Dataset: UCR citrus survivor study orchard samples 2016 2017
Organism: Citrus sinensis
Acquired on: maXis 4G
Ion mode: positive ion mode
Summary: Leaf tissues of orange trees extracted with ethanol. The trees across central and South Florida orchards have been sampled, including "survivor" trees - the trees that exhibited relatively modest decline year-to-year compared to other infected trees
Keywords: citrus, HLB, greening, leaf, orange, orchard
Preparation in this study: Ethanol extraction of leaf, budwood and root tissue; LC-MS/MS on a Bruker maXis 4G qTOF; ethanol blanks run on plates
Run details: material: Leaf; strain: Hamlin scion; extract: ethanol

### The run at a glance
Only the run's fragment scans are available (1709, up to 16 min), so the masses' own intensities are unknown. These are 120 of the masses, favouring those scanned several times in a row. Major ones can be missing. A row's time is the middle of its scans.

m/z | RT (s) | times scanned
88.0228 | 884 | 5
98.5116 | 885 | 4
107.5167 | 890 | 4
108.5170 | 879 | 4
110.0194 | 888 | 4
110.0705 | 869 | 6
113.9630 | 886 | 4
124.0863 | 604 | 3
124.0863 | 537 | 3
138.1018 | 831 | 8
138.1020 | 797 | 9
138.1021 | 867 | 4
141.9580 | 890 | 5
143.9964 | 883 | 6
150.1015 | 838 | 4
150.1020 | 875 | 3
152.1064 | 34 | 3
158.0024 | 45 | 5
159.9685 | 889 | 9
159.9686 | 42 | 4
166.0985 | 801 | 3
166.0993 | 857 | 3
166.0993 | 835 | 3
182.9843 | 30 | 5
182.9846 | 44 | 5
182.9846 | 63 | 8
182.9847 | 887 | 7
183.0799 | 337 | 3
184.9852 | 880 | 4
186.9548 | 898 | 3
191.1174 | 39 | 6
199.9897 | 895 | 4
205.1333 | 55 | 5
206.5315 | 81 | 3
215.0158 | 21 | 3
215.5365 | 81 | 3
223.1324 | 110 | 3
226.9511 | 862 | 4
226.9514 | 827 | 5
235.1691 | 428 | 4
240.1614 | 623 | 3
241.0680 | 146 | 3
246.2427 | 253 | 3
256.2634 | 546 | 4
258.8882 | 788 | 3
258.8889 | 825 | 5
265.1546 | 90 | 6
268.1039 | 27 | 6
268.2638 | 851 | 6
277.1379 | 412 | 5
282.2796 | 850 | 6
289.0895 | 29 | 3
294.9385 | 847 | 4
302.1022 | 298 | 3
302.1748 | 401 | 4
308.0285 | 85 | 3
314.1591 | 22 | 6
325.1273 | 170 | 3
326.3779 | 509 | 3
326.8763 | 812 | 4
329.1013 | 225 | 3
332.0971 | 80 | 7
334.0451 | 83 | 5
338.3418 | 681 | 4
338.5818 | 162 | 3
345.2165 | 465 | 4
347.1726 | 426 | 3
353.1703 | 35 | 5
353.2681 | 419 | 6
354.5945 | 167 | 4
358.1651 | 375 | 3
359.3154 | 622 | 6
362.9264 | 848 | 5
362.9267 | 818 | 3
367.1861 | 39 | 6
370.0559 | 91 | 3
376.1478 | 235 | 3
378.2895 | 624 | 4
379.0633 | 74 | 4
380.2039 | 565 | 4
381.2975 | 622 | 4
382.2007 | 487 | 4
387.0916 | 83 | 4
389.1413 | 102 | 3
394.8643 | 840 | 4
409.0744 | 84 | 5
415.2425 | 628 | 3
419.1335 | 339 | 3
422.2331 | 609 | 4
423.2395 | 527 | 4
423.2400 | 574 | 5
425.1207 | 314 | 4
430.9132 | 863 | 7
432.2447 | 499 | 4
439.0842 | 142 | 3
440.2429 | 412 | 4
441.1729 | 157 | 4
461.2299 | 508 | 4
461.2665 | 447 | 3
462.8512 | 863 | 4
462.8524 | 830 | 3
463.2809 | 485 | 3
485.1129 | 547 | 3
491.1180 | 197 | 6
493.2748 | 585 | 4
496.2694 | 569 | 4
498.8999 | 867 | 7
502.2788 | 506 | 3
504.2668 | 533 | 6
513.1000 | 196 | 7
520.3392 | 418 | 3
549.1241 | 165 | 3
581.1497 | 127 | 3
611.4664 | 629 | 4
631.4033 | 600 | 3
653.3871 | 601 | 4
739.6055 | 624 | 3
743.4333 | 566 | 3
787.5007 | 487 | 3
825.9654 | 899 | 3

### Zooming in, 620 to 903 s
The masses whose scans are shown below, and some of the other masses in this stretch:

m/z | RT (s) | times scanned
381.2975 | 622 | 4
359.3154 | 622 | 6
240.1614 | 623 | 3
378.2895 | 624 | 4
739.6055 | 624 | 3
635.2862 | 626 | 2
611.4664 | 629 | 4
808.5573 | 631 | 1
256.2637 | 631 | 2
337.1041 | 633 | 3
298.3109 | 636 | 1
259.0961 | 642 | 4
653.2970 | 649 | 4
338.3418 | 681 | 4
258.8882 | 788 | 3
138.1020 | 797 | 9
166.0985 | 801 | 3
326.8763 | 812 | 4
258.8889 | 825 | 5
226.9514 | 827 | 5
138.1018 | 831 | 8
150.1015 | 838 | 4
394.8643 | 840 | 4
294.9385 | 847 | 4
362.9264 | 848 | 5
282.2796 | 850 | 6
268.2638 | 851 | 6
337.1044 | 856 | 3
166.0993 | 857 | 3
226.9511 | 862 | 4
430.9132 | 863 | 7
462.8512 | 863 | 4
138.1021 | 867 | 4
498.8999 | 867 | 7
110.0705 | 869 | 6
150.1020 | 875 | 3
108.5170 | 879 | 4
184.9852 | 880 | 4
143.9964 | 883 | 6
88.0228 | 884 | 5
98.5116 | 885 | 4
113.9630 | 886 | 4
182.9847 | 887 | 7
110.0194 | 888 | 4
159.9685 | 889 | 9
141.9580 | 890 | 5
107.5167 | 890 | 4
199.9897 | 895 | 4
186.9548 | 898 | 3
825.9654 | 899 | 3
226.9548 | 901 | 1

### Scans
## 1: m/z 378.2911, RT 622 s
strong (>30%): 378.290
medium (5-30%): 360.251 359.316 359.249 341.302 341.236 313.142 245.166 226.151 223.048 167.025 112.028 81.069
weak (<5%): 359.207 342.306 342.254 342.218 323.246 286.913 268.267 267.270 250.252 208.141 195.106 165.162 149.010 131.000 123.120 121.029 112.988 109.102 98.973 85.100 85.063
Low-mass fragments fit 109.102 C8H13+, 85.100 C6H13+.

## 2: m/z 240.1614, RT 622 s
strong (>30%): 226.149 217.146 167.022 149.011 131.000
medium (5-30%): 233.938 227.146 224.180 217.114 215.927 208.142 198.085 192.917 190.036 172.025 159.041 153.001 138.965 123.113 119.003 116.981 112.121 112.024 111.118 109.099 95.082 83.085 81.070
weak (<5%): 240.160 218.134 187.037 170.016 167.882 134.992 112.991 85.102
Low-mass fragments fit 81.070 C6H9+.

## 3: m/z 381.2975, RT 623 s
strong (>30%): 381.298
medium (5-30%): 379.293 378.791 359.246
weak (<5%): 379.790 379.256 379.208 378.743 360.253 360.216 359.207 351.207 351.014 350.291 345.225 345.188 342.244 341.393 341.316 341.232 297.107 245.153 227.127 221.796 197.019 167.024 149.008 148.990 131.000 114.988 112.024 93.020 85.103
Composition C21H42NaO4+; not identified further. This ion alone may not settle the call.

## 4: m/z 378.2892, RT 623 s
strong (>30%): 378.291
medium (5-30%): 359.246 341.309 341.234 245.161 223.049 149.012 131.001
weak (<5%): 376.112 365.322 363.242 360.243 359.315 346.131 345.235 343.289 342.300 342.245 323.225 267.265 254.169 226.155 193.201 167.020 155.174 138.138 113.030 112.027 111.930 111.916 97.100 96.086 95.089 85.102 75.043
Low-mass fragments fit 97.100 C7H13+, 85.102 C6H13+, 75.043 C3H7O2+.

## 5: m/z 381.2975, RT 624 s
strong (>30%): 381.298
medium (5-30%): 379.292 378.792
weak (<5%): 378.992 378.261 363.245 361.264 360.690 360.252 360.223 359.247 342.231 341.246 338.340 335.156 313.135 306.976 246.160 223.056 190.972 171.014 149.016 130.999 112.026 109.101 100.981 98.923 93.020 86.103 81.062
Composition C21H42NaO4+; not identified further. This ion alone may not settle the call.

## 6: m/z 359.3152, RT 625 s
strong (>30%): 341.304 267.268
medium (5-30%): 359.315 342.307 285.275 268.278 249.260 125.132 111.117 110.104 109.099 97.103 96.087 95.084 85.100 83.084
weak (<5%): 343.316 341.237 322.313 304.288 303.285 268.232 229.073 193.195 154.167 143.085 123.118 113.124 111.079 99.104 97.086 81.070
Likely the lipid MG 18:0 (C21H42O4, [M+H]+). Estimated probability 0.74.
Peak formulas, by exact mass: 359.315: C21H43O4+ (precursor) | 341.304: C21H41O3+ (loss of H2O) | 267.268: C18H35O+ (loss of C3H8O3) | 125.132: C9H17+ | 123.118: C9H15+ | 111.117: C8H15+ | 95.084: C7H11+ | 85.100: C6H13+ | 81.070: C6H9+

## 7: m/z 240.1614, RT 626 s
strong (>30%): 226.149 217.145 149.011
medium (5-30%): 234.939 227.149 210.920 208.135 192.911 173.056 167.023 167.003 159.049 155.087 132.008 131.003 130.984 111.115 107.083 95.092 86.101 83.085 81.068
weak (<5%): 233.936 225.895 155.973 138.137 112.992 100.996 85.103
Neutral losses: CH4O to 208.135.

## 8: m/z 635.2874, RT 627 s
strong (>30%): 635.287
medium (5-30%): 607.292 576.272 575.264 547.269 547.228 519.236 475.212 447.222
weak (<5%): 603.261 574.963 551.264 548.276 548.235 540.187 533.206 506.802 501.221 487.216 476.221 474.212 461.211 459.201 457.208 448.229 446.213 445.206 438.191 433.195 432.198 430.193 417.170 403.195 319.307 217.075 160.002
Ion C37H39N4O6+, likely [M+H]+ of C37H38N4O6; structure open. This scan alone may not settle the call. Estimated probability 0.87.
Peak formulas, by exact mass: 635.287: C37H39N4O6+ (precursor) | 607.292: C36H39N4O5+ (loss of CO) | 603.261: C36H35N4O5+ (loss of CH4O) | 575.264: C35H35N4O4+ (loss of C2H4O2) | 551.264: C33H35N4O4+ (loss of C4H4O2) | 547.269: C34H35N4O3+ (loss of C3H4O3) | 547.228: C33H31N4O4+ (loss of C4H8O2) | 540.187: C34H26N3O4+ | 533.206: C33H29N2O5+ | 519.236: C32H31N4O3+ | 459.201: C26H27N4O4+ | 448.229: C31H30NO2+ | 447.222: C22H31N4O6+ | 446.213: C31H28NO2+ | 445.206: C22H29N4O6+ | 438.191: C25H28NO6+ | 433.195: C34H25+ | 432.198: C30H26NO2+ | 217.075: C15H9N2+

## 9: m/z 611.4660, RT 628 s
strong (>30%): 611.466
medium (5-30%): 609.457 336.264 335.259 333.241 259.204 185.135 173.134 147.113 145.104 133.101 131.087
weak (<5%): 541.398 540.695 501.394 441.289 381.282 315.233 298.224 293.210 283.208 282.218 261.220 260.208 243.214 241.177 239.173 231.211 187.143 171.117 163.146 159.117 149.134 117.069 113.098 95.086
Best ion formula, uncertain: C39H63O5+.

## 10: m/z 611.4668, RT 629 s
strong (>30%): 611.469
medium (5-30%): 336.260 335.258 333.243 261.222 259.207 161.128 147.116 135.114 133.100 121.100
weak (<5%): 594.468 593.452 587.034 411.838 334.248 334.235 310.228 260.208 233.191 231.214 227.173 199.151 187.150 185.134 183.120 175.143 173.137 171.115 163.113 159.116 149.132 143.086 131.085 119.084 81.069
Ion C39H63O5+, likely [M+H]+ of C39H62O5; structure open. Estimated probability 0.92. Likely class: Glycerolipids.
Peak formulas, by exact mass: 611.469: C39H63O5+ (precursor) | 593.452: C39H61O4+ (loss of H2O) | 335.258: C21H35O3+ | 333.243: C21H33O3+ | 261.222: C18H29O+ | 259.207: C18H27O+ | 233.191: C16H25O+ | 163.113: C11H15O+ | 159.116: C12H15+ | 149.132: C11H17+ | 147.116: C11H15+ | 143.086: C11H11+ | 133.100: C10H13+ | 131.085: C10H11+ | 121.100: C9H13+ | 119.084: C9H11+ | 81.069: C6H9+

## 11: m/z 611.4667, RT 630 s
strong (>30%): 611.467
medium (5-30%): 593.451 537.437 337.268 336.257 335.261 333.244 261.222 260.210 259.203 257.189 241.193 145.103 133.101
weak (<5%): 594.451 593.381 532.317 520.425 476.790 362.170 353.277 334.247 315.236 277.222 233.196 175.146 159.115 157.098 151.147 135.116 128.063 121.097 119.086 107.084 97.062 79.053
Best ion formula, uncertain: C39H63O5+.
Peak formulas, by exact mass: 611.467: C39H63O5+ (precursor) | 593.451: C39H61O4+ (loss of H2O) | 333.244: C21H33O3+ | 261.222: C18H29O+ | 259.203: C18H27O+ | 257.189: C18H25O+ | 241.193: C18H25+ | 159.115: C12H15+ | 151.147: C11H19+ | 135.116: C10H15+ | 133.101: C10H13+ | 119.086: C9H11+ | 107.084: C8H11+ | 79.053: C6H7+

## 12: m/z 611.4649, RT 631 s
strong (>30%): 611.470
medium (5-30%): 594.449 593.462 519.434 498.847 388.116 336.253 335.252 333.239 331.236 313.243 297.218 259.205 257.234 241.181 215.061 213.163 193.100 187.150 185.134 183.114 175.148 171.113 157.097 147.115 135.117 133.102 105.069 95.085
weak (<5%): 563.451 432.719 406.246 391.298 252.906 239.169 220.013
Best ion formula, uncertain: C39H63O5+.

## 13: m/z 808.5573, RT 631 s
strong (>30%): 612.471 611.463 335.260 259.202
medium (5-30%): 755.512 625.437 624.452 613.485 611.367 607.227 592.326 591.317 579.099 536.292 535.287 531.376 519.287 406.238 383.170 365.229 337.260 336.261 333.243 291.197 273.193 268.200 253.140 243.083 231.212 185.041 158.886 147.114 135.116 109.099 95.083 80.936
Best ion formula, uncertain: C45H78NO11+. Estimated probability 0.66.
Peak formulas, by exact mass: 755.512: C45H71O9+ (loss of 2 H2O + NH3) | 613.485: C39H65O5+ | 612.471: C31H66NO10+ | 611.463: C39H63O5+ | 535.287: C29H43O9+ | 406.238: C26H32NO3+ | 383.170: C19H27O8+ | 337.260: C17H37O6+ | 333.243: C21H33O3+ | 291.197: C18H27O3+ | 231.212: C17H27+ | 135.116: C10H15+

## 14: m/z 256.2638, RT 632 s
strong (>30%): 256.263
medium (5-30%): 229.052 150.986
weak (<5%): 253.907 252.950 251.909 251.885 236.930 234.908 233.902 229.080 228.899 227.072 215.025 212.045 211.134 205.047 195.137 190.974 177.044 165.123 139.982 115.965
Best ion formula, uncertain: C16H34NO+. This scan alone may not settle the call.

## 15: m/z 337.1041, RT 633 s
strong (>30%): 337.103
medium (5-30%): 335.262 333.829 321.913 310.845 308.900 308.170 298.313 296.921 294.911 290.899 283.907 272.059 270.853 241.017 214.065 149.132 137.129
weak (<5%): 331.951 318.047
Best ion formula, uncertain: C18H18NaO5+. This scan alone may not settle the call.

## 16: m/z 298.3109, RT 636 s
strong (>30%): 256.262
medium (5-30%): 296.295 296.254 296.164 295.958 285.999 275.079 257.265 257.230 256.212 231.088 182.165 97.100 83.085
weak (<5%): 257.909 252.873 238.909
Composition C19H40NO+; not identified further. Estimated probability 0.91.
Peak formulas, by exact mass: 256.262: C16H34NO+ (loss of C3H6) | 97.100: C7H13+ | 83.085: C6H11+
Candidates for C19H39NO [M+H]+, with the chance of each: 0.11 Hexadecanoic acid propylamide, CCCCCCCCCCCCCCCC(=O)NCCC | 0.04 Palmitoylisopropylamide, CCCCCCCCCCCCCCCC(=O)NC(C)C | 0.85 not listed

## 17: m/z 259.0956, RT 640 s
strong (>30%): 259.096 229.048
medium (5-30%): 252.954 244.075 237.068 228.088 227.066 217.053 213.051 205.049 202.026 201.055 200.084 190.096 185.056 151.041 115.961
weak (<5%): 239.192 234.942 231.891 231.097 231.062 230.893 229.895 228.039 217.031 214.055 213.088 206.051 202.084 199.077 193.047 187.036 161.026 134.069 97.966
Ion C15H15O4+, likely [M+H]+ of C15H14O4; structure open.

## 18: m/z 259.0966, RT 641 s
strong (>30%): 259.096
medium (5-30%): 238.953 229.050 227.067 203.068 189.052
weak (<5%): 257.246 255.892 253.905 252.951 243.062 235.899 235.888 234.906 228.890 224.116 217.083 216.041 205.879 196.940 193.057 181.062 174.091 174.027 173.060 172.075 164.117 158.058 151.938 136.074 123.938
Best ion formula, uncertain: C15H15O4+.

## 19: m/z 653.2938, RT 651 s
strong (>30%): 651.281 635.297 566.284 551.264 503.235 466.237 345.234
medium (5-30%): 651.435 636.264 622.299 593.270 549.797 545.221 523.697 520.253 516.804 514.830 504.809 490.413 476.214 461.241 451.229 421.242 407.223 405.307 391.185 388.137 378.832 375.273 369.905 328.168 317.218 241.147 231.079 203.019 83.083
Best ion formula, uncertain: C37H41N4O7+. This scan alone may not settle the call. Estimated probability 0.72.
Peak formulas, by exact mass: 636.264: C37H38N3O7+ (loss of NH3) | 593.270: C35H37N4O5+ (loss of C2H4O2) | 551.264: C33H35N4O4+ | 421.242: C21H33N4O5+ | 391.185: C20H27N2O6+ | 388.137: C20H22NO7+ | 345.234: C24H29N2+ | 317.218: C14H29N4O4+ | 231.079: C17H11O+

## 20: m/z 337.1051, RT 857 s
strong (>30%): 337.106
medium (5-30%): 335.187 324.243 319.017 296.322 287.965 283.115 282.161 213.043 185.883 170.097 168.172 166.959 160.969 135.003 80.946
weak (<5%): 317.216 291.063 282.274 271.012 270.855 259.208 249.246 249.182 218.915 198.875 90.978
Neutral losses: C2H6O to 291.063. Low-mass fragments fit 170.097 C12H12N+.

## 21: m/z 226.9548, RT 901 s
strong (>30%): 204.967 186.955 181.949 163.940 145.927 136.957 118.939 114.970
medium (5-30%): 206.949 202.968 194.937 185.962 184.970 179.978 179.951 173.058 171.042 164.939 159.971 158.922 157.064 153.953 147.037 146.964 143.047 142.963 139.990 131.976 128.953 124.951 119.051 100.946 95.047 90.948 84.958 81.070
Neutral losses: HF to 206.949.

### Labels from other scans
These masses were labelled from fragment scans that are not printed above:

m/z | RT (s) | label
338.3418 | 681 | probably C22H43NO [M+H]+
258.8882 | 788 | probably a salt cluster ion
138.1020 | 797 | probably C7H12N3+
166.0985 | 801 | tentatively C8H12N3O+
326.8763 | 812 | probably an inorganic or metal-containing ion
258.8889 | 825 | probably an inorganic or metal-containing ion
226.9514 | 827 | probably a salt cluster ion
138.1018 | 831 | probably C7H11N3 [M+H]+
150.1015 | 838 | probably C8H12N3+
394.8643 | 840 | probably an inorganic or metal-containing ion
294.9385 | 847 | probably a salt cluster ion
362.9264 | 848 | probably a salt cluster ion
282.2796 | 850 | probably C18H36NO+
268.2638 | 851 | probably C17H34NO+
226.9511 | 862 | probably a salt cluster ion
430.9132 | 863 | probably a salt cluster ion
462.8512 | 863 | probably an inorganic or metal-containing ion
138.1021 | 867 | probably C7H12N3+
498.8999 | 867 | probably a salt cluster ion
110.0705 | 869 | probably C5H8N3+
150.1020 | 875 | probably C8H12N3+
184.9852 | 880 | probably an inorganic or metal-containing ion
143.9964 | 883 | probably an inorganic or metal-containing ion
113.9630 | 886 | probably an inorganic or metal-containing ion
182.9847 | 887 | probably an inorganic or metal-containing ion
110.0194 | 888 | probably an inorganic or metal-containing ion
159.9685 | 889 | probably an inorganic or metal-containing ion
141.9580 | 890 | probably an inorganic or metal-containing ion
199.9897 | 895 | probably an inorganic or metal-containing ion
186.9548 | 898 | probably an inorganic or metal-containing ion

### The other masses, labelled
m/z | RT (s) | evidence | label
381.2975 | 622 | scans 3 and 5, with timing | probably [M+Na]+ of the molecule that gives 359.3154 (likely MG 18:0)
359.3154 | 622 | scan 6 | likely MG 18:0, C21H42O4 [M+H]+
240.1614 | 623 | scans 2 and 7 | unlabelled
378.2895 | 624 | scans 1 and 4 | unlabelled
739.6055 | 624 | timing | probably [2M+Na]+ of the molecule that gives 359.3154 (likely MG 18:0)
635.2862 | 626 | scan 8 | probably C37H38N4O6 [M+H]+
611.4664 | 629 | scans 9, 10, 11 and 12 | probably C39H62O5 [M+H]+
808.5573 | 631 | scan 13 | tentatively C45H78NO11+
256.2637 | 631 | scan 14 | tentatively C16H34NO+
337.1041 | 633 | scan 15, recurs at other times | tentatively C18H18NaO5+ (perhaps background, or a peak's tail)
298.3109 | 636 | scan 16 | C19H40NO+
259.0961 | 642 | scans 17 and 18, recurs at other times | probably C15H14O4 [M+H]+ (perhaps background, or a peak's tail)
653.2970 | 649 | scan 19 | tentatively C37H41N4O7+
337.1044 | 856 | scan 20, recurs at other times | unlabelled (perhaps background, or a peak's tail)
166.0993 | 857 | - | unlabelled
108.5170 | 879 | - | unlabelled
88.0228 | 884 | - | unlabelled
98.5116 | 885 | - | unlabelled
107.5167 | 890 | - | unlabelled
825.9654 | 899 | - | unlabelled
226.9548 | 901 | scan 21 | unlabelled

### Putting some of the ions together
- At 622 s, 3 masses probably come from one molecule, likely MG 18:0 (C21H42O4): 359.3154 [M+H]+, 381.2975 [M+Na]+ and 739.6055 [2M+Na]+.